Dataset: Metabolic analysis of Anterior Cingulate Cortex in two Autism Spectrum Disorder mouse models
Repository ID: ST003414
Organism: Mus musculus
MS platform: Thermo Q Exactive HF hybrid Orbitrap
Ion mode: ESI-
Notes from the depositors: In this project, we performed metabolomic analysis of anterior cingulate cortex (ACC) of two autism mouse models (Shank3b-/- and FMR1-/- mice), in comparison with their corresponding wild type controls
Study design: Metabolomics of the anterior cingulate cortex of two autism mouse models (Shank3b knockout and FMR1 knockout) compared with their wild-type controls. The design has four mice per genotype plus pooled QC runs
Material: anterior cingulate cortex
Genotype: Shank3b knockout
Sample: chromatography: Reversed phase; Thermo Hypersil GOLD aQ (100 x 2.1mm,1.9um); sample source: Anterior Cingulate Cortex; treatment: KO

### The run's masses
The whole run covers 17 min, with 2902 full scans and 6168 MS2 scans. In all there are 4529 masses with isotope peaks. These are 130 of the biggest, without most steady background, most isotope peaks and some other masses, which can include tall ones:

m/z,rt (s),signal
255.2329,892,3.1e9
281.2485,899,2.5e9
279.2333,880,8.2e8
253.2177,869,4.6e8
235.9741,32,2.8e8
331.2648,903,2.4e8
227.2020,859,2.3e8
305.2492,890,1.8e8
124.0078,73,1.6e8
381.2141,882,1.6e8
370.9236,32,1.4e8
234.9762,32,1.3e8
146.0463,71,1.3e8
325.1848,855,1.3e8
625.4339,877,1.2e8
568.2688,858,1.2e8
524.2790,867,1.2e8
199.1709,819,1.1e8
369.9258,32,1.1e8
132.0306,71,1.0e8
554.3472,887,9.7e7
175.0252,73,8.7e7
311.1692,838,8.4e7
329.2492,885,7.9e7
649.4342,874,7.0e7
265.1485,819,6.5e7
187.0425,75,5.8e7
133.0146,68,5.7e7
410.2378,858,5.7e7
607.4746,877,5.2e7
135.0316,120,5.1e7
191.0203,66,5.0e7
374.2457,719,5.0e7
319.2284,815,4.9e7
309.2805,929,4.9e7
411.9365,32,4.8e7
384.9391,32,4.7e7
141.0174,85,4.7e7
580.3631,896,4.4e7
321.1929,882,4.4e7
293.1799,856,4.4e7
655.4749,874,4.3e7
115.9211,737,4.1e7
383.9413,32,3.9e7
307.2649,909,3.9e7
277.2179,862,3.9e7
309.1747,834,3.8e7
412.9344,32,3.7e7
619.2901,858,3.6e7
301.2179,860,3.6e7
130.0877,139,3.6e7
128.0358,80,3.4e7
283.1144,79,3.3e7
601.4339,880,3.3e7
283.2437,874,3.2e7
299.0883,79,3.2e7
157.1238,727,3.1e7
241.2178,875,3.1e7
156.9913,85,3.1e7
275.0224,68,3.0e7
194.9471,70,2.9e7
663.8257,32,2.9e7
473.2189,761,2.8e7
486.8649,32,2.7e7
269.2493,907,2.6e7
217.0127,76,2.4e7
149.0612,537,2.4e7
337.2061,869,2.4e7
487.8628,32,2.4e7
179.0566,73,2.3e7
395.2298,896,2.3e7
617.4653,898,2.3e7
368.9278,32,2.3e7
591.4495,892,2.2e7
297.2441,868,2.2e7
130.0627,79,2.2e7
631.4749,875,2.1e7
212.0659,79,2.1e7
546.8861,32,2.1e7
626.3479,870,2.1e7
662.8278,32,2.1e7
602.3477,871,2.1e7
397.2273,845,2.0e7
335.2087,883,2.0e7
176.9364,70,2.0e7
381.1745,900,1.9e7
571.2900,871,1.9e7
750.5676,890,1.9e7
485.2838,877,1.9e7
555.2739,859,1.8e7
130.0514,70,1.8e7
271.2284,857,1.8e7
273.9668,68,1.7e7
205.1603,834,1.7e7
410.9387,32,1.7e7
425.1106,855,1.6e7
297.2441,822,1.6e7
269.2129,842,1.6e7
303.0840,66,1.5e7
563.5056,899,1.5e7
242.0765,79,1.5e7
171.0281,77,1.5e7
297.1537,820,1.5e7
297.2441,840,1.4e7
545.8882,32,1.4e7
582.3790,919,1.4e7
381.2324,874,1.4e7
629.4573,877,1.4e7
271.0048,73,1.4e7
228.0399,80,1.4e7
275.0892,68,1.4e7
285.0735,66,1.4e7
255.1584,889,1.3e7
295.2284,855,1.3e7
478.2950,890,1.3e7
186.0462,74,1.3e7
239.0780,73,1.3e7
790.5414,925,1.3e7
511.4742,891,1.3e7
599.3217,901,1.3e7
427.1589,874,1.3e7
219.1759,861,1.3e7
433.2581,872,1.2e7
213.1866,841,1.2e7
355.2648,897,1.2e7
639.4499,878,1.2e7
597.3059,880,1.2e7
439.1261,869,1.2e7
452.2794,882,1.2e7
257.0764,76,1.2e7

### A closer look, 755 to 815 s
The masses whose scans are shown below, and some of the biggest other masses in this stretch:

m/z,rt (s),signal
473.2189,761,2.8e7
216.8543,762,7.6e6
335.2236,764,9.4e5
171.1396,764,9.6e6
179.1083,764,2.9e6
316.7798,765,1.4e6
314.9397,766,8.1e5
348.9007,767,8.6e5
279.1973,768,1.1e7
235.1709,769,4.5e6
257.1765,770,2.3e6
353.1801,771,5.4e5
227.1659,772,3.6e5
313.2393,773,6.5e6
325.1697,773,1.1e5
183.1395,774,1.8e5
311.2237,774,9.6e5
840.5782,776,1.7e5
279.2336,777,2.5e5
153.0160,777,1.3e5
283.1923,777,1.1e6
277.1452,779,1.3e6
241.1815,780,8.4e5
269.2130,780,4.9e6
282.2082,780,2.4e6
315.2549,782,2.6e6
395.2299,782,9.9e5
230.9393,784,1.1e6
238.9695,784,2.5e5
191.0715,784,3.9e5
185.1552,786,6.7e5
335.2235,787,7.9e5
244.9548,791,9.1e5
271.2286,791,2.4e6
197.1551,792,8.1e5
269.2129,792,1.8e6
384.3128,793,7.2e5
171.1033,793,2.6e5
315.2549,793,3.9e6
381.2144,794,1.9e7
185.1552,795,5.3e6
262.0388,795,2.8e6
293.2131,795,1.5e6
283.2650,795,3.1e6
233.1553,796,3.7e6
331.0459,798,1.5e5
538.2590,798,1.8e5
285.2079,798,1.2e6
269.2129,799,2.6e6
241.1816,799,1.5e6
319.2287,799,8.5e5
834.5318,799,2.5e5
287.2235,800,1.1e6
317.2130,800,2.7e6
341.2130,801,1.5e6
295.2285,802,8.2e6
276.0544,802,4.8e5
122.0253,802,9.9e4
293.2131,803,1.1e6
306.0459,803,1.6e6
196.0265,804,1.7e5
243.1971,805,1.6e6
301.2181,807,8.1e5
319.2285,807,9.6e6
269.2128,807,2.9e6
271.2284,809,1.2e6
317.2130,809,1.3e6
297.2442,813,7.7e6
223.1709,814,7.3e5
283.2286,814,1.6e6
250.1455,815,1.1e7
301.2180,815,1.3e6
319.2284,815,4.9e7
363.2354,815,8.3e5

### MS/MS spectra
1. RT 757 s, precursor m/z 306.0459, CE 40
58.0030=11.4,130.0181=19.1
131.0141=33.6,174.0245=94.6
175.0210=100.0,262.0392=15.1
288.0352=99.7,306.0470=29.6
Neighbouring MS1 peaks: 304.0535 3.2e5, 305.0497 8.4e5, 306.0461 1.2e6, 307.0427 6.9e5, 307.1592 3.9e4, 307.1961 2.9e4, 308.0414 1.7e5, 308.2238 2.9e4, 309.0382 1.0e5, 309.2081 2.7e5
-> Precursor loses H2O to 288.0352. Ranked ion formulas (unconfirmed): C14H10ClFN3O2-, score 0.39. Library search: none.

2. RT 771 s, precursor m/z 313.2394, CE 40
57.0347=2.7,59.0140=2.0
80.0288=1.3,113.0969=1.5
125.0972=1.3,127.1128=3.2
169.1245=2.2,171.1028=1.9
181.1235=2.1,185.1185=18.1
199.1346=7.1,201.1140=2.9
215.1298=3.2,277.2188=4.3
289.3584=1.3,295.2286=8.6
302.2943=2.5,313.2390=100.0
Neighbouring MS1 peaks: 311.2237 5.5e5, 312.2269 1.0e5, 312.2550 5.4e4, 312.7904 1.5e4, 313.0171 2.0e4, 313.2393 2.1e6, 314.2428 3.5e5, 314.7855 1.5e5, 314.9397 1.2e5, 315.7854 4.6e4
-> C18H33O4-; most likely C18H34O4 as [M-H]-. No structure assigned.
Structure candidates for C18H34O4 [M-H]-, most likely first: CCCCCCC1OC1C(O)CCCCCCCCC(=O)O (in silico), p=15% | 8-[3-(1-hydroxyoctyl)oxiran-2-yl]octanoic acid, CCCCCCCC(O)C1OC1CCCCCCCC(=O)O, p=3% | not listed, p=82%
Peaks: 313.2390 precursor | 295.2286 C18H31O3- (H2O lost) | 277.2188 C18H29O2- (2 H2O lost) | 215.1298 C11H19O4- (C7H14 lost) | 201.1140 C10H17O4- (C8H16 lost) | 199.1346 C11H19O3- (C7H14O lost) | 185.1185 C10H17O3- (C8H16O lost) | 181.1235 C11H17O2- (C7H16O2 lost) | 171.1028 C9H15O3- (C9H18O lost) | 169.1245 C10H17O2- (C8H16O2 lost) | 127.1128 C8H15O- (C10H18O3 lost) | 125.0972 C8H13O- (C10H20O3 lost) | 113.0969 C7H13O- | 59.0140 C2H3O2- | 57.0347 C3H5O-

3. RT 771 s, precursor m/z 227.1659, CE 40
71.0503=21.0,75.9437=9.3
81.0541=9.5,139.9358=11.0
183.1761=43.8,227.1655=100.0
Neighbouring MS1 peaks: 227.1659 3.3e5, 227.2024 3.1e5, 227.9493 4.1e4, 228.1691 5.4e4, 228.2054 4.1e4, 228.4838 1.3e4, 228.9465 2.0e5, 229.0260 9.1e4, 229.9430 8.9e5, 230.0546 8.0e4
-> The ion is C13H23O3-.
Peaks: 227.1655 precursor | 183.1761 C12H23O- (CO2 lost) | 71.0503 C4H7O- (C9H16O2 lost)

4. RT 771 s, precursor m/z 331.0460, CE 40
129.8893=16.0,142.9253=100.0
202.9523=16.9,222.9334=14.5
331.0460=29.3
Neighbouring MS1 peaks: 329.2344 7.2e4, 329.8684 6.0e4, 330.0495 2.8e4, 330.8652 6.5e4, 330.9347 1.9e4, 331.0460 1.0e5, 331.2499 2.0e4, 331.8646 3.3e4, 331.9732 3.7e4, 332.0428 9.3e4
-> Reads as inorganic or metal-containing ion. The spectrum may be mixed.

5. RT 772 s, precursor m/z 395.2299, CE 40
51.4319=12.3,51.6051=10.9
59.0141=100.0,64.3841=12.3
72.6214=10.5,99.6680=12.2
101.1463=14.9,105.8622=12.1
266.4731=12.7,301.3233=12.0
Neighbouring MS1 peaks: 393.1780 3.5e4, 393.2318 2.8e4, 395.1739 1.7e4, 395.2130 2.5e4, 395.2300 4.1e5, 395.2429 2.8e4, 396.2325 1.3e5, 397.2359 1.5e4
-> Ion formula probably C18H35O9-. This scan alone may not settle the call. Much of the strong signal is not assigned to this ion.

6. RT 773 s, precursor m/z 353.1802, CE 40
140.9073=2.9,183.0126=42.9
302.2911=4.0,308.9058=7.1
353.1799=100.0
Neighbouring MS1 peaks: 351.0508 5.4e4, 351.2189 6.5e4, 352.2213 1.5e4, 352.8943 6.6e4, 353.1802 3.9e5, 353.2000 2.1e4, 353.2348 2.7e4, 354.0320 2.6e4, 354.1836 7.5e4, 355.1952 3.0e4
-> Ion formula probably C19H29O4S-.
Peaks: 353.1799 precursor | 183.0126 C8H7O3S- (C11H22O lost)

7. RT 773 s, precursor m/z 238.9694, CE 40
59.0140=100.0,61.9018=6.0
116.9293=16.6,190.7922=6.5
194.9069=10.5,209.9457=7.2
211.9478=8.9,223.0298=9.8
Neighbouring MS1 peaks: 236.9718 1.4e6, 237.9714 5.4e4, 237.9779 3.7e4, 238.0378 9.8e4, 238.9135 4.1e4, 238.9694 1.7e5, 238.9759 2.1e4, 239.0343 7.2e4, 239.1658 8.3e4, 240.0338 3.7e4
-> Ranked ion formulas (unconfirmed): C6H7O6S2-, score 0.37. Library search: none. The spectrum may be mixed.

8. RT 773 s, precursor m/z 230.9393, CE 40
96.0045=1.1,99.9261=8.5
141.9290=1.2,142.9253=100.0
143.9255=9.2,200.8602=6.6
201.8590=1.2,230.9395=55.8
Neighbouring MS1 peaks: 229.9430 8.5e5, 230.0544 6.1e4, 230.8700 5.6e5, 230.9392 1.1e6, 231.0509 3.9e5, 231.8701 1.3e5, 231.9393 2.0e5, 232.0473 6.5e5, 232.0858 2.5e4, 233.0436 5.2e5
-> Reads as inorganic or metal-containing ion.

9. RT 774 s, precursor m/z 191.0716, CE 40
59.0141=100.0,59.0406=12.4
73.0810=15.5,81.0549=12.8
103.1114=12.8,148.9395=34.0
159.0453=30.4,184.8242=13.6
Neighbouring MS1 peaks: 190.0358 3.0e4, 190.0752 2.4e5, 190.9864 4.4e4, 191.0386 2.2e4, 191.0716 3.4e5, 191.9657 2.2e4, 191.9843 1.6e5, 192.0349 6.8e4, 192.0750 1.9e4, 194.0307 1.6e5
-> Precursor loses CH4O to 159.0453. Formula: undetermined. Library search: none.

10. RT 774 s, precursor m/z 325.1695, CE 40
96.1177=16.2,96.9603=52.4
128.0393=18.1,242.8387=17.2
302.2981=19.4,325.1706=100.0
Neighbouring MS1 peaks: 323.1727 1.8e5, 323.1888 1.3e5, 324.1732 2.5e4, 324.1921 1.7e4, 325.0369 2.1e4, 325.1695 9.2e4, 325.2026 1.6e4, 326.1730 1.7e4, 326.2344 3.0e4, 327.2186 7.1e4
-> Ion formula probably C14H29O6S-.

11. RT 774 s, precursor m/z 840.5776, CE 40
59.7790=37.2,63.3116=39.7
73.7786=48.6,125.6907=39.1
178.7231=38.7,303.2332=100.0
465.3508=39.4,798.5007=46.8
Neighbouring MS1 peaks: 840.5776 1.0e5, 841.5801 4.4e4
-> Ion formula probably C46H83NO10P-.

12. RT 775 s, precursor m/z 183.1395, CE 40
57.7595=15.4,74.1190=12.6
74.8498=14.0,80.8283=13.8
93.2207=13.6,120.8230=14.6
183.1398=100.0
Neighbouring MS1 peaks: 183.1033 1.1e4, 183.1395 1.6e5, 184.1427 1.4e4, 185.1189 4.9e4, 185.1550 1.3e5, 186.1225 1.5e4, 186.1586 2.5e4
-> Ion formula probably C11H19O2-. This scan alone may not settle the call.

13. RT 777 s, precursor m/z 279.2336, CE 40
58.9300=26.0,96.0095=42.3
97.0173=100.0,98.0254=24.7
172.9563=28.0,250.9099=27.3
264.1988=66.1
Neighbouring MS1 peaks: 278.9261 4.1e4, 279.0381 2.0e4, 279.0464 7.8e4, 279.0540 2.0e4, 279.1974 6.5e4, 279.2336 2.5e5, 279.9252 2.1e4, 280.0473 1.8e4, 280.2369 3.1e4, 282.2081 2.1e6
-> Ion formula probably C18H31O2-. This scan alone may not settle the call. Much of the strong signal is not assigned to this ion. The spectrum may be mixed.

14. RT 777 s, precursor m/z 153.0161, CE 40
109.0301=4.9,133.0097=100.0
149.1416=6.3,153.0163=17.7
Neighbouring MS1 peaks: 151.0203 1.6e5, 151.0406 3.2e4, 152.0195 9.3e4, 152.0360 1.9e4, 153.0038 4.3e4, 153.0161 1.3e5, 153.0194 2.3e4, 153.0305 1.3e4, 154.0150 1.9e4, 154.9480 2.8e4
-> Ion formula probably C8H3F2O-. This scan alone may not settle the call.

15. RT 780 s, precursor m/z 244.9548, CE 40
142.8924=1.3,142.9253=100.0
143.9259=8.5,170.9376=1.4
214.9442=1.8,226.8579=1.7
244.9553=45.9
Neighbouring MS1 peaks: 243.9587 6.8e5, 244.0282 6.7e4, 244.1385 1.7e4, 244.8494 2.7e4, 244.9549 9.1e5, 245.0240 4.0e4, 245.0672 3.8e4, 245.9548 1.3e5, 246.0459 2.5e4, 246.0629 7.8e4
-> Level 4: C5H6BrF3N2O | [M-H]-.
Peaks: 244.9553 precursor | 142.9253 C3BrN2-

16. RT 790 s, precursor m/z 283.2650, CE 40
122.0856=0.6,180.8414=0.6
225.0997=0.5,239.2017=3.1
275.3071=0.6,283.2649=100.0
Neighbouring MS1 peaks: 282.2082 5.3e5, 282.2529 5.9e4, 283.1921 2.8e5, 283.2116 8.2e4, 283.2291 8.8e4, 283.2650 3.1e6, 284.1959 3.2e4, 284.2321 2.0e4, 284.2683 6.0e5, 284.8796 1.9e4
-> The ion is C18H35O2-. May be an in-source fragment.
Peaks: 283.2649 precursor | 239.2017 C15H27O2- (C3H8 lost)

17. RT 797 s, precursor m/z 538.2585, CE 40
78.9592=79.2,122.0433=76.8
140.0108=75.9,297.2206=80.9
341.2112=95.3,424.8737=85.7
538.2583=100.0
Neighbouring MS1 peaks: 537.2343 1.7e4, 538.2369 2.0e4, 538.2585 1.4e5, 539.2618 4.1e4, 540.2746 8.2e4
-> Tentatively the lipid LPE 20:4;O (C25H44NO8P, [M+Na-2H]-). Another ion of the same compound would help confirm this.
Peaks: 538.2583 precursor | 78.9592 O3P-

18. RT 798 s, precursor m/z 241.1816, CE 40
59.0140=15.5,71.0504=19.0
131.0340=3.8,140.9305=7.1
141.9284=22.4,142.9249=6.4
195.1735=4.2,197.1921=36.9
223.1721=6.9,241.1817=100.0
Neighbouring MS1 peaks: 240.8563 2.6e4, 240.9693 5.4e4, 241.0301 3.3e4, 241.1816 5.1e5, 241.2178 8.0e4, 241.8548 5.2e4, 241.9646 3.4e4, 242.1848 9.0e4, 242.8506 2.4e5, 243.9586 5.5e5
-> The ion is C14H25O3-.
Peaks: 241.1817 precursor | 197.1921 C13H25O- (CO2 lost) | 71.0504 C4H7O- (C10H18O2 lost) | 59.0140 C2H3O2- (C12H22O lost)

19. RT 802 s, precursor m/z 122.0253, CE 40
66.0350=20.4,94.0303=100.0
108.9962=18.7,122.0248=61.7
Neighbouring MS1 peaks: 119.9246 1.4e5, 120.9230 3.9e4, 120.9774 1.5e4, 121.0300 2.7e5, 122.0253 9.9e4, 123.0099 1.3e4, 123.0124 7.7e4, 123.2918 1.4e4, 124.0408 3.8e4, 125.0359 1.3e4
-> C6H4NO2-; most likely C6H5NO2 as [M-H]-. No structure assigned.
Structure candidates for C6H5NO2 [M-H]-, most likely first: 3-Hydroxyisonicotinaldehyde, O=Cc1ccncc1O, p=12% | 1H-pyrrole-2,5-dicarbaldehyde, O=Cc1ccc(C=O)[nH]1, p=6% | 4-oxo-1H-pyridine-2-carbaldehyde, O=Cc1cc(=O)cc[nH]1, p=4% | 5-hydroxypyridine-2-carbaldehyde, O=Cc1ccc(O)cn1, p=3% | not listed, p=75%
Peaks: 122.0248 precursor | 94.0303 C5H4NO- (CO lost) | 66.0350 C4H4N- (C2O2 lost)

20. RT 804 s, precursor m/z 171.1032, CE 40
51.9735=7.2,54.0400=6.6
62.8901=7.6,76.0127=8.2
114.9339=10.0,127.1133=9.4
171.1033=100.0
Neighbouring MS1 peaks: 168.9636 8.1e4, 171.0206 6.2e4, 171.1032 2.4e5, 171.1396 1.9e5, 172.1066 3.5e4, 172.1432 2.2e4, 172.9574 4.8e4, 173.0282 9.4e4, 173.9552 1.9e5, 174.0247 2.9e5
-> Ion formula probably C9H15O3-. The spectrum may be mixed.

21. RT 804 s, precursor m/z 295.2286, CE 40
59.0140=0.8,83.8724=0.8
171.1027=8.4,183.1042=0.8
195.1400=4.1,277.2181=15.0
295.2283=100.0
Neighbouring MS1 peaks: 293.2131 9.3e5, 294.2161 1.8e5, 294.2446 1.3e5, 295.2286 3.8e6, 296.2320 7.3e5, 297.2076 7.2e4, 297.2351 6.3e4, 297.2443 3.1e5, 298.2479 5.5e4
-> The ion is C18H31O3-. Likely class: Fatty Acyls.
Peaks: 295.2283 precursor | 277.2181 C18H29O2- (H2O lost) | 195.1400 C12H19O2- (C6H12O lost) | 183.1042 C10H15O3- (C8H16 lost) | 171.1027 C9H15O3- (C9H16 lost) | 59.0140 C2H3O2-

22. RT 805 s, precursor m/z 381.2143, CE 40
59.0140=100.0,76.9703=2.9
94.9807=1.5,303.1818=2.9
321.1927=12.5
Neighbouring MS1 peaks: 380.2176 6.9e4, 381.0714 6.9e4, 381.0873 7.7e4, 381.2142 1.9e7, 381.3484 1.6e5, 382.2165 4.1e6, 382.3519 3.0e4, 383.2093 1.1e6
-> The ion is best explained as C17H33O9-.
Peaks: 321.1927 C15H29O7- (C2H4O2 lost) | 59.0140 C2H3O2-

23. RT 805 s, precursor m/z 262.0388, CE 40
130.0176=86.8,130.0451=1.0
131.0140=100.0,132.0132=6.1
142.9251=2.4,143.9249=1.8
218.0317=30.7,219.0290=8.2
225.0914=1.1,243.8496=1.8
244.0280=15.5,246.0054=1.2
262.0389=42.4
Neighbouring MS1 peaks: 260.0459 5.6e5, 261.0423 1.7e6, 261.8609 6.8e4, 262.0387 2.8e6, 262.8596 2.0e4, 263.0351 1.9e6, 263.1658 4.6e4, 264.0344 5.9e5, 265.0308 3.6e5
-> Reads as metal adduct ion.

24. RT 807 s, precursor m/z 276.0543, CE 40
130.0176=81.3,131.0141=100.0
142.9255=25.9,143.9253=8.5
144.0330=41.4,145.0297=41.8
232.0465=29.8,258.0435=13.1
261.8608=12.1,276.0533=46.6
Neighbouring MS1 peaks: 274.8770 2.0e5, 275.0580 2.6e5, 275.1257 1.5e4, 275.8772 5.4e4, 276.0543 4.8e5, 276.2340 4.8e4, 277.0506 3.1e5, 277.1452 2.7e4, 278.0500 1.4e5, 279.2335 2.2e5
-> Precursor loses H2O to 258.0435. Ranked ion formulas (unconfirmed): C13H11ClN3O2-, score 0.11. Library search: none.

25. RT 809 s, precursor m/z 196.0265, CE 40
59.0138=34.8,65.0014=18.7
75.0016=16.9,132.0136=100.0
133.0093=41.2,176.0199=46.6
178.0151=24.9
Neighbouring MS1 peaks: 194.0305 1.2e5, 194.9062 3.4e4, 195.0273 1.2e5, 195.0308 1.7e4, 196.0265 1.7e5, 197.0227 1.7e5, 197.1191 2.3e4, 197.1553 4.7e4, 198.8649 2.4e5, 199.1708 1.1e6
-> Precursor loses H2O to 178.0151, HF to 176.0199. Formula: undetermined. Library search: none.

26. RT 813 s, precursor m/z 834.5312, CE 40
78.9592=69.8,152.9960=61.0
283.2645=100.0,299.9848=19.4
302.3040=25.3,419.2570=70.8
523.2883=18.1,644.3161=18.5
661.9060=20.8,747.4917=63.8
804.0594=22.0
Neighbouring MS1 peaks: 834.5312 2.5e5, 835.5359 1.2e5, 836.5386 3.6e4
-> C46H77NO10P-; most likely C46H78NO10P as [M-H]-. No structure assigned. Likely class: Glycerophospholipids.
Peaks: 419.2570 C21H40O6P- | 283.2645 C18H35O2- | 152.9960 C3H6O5P- | 78.9592 O3P-

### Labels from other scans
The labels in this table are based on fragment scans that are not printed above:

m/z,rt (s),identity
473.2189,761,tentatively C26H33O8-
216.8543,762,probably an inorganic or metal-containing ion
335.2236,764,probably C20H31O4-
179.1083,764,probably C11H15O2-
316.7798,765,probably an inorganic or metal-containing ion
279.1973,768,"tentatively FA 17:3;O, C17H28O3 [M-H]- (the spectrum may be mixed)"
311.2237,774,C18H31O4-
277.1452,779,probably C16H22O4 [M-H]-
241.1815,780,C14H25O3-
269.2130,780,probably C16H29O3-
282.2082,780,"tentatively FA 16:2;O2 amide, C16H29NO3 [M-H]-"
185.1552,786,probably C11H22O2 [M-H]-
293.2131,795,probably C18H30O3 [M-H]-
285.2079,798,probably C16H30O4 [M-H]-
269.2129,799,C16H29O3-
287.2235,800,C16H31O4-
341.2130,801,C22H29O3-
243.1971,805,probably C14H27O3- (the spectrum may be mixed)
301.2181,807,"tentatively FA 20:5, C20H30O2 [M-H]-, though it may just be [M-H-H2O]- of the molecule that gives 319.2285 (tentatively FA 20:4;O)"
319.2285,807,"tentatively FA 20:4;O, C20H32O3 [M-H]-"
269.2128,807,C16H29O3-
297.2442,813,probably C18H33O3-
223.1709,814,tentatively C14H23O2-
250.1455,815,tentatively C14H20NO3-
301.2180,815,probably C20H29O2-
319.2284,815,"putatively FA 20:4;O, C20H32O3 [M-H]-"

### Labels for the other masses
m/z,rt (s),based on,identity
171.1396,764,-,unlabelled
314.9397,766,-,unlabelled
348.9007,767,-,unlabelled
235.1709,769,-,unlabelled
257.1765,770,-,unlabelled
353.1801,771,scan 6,tentatively C19H29O4S-
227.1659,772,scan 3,C13H23O3-
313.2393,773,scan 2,probably C18H34O4 [M-H]-
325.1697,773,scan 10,tentatively C14H29O6S-
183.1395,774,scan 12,tentatively C11H19O2-
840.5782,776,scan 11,tentatively C46H83NO10P-
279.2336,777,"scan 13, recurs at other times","tentatively C18H31O2- (the spectrum may be mixed) (perhaps background, or a peak's tail)"
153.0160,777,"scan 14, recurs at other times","tentatively C8H3F2O- (perhaps background, or a peak's tail)"
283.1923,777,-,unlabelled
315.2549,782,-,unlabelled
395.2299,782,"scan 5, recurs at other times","tentatively C18H35O9- (the spectrum may be mixed) (perhaps background, or a peak's tail)"
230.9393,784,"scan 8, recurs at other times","probably an inorganic or metal-containing ion (perhaps background, or a peak's tail)"
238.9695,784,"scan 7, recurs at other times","unlabelled (perhaps background, or a peak's tail)"
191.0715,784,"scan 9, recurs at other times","unlabelled (perhaps background, or a peak's tail)"
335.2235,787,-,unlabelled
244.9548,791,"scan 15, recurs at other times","probably C5H6BrF3N2O [M-H]- (perhaps background, or a peak's tail)"
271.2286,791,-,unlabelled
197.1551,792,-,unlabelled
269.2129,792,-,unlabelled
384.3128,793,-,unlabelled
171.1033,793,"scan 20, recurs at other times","tentatively C9H15O3- (the spectrum may be mixed) (perhaps background, or a peak's tail)"
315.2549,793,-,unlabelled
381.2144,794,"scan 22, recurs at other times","C17H33O9- (perhaps background, or a peak's tail)"
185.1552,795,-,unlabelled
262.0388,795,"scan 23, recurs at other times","probably a metal adduct ion (perhaps background, or a peak's tail)"
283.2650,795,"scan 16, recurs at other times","C18H35O2- (perhaps background, or a peak's tail)"
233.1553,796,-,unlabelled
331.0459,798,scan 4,probably an inorganic or metal-containing ion
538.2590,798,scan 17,"tentatively LPE 20:4;O, C25H44NO8P [M+Na-2H]-"
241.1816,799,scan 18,C14H25O3-
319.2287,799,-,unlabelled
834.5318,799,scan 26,probably C46H78NO10P [M-H]-
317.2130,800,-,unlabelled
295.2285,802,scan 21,C18H31O3-
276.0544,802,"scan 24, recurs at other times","unlabelled (perhaps background, or a peak's tail)"
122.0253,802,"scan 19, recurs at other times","probably C6H5NO2 [M-H]- (perhaps background, or a peak's tail)"
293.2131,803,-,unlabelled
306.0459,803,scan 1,unlabelled
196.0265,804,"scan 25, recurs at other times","unlabelled (perhaps background, or a peak's tail)"
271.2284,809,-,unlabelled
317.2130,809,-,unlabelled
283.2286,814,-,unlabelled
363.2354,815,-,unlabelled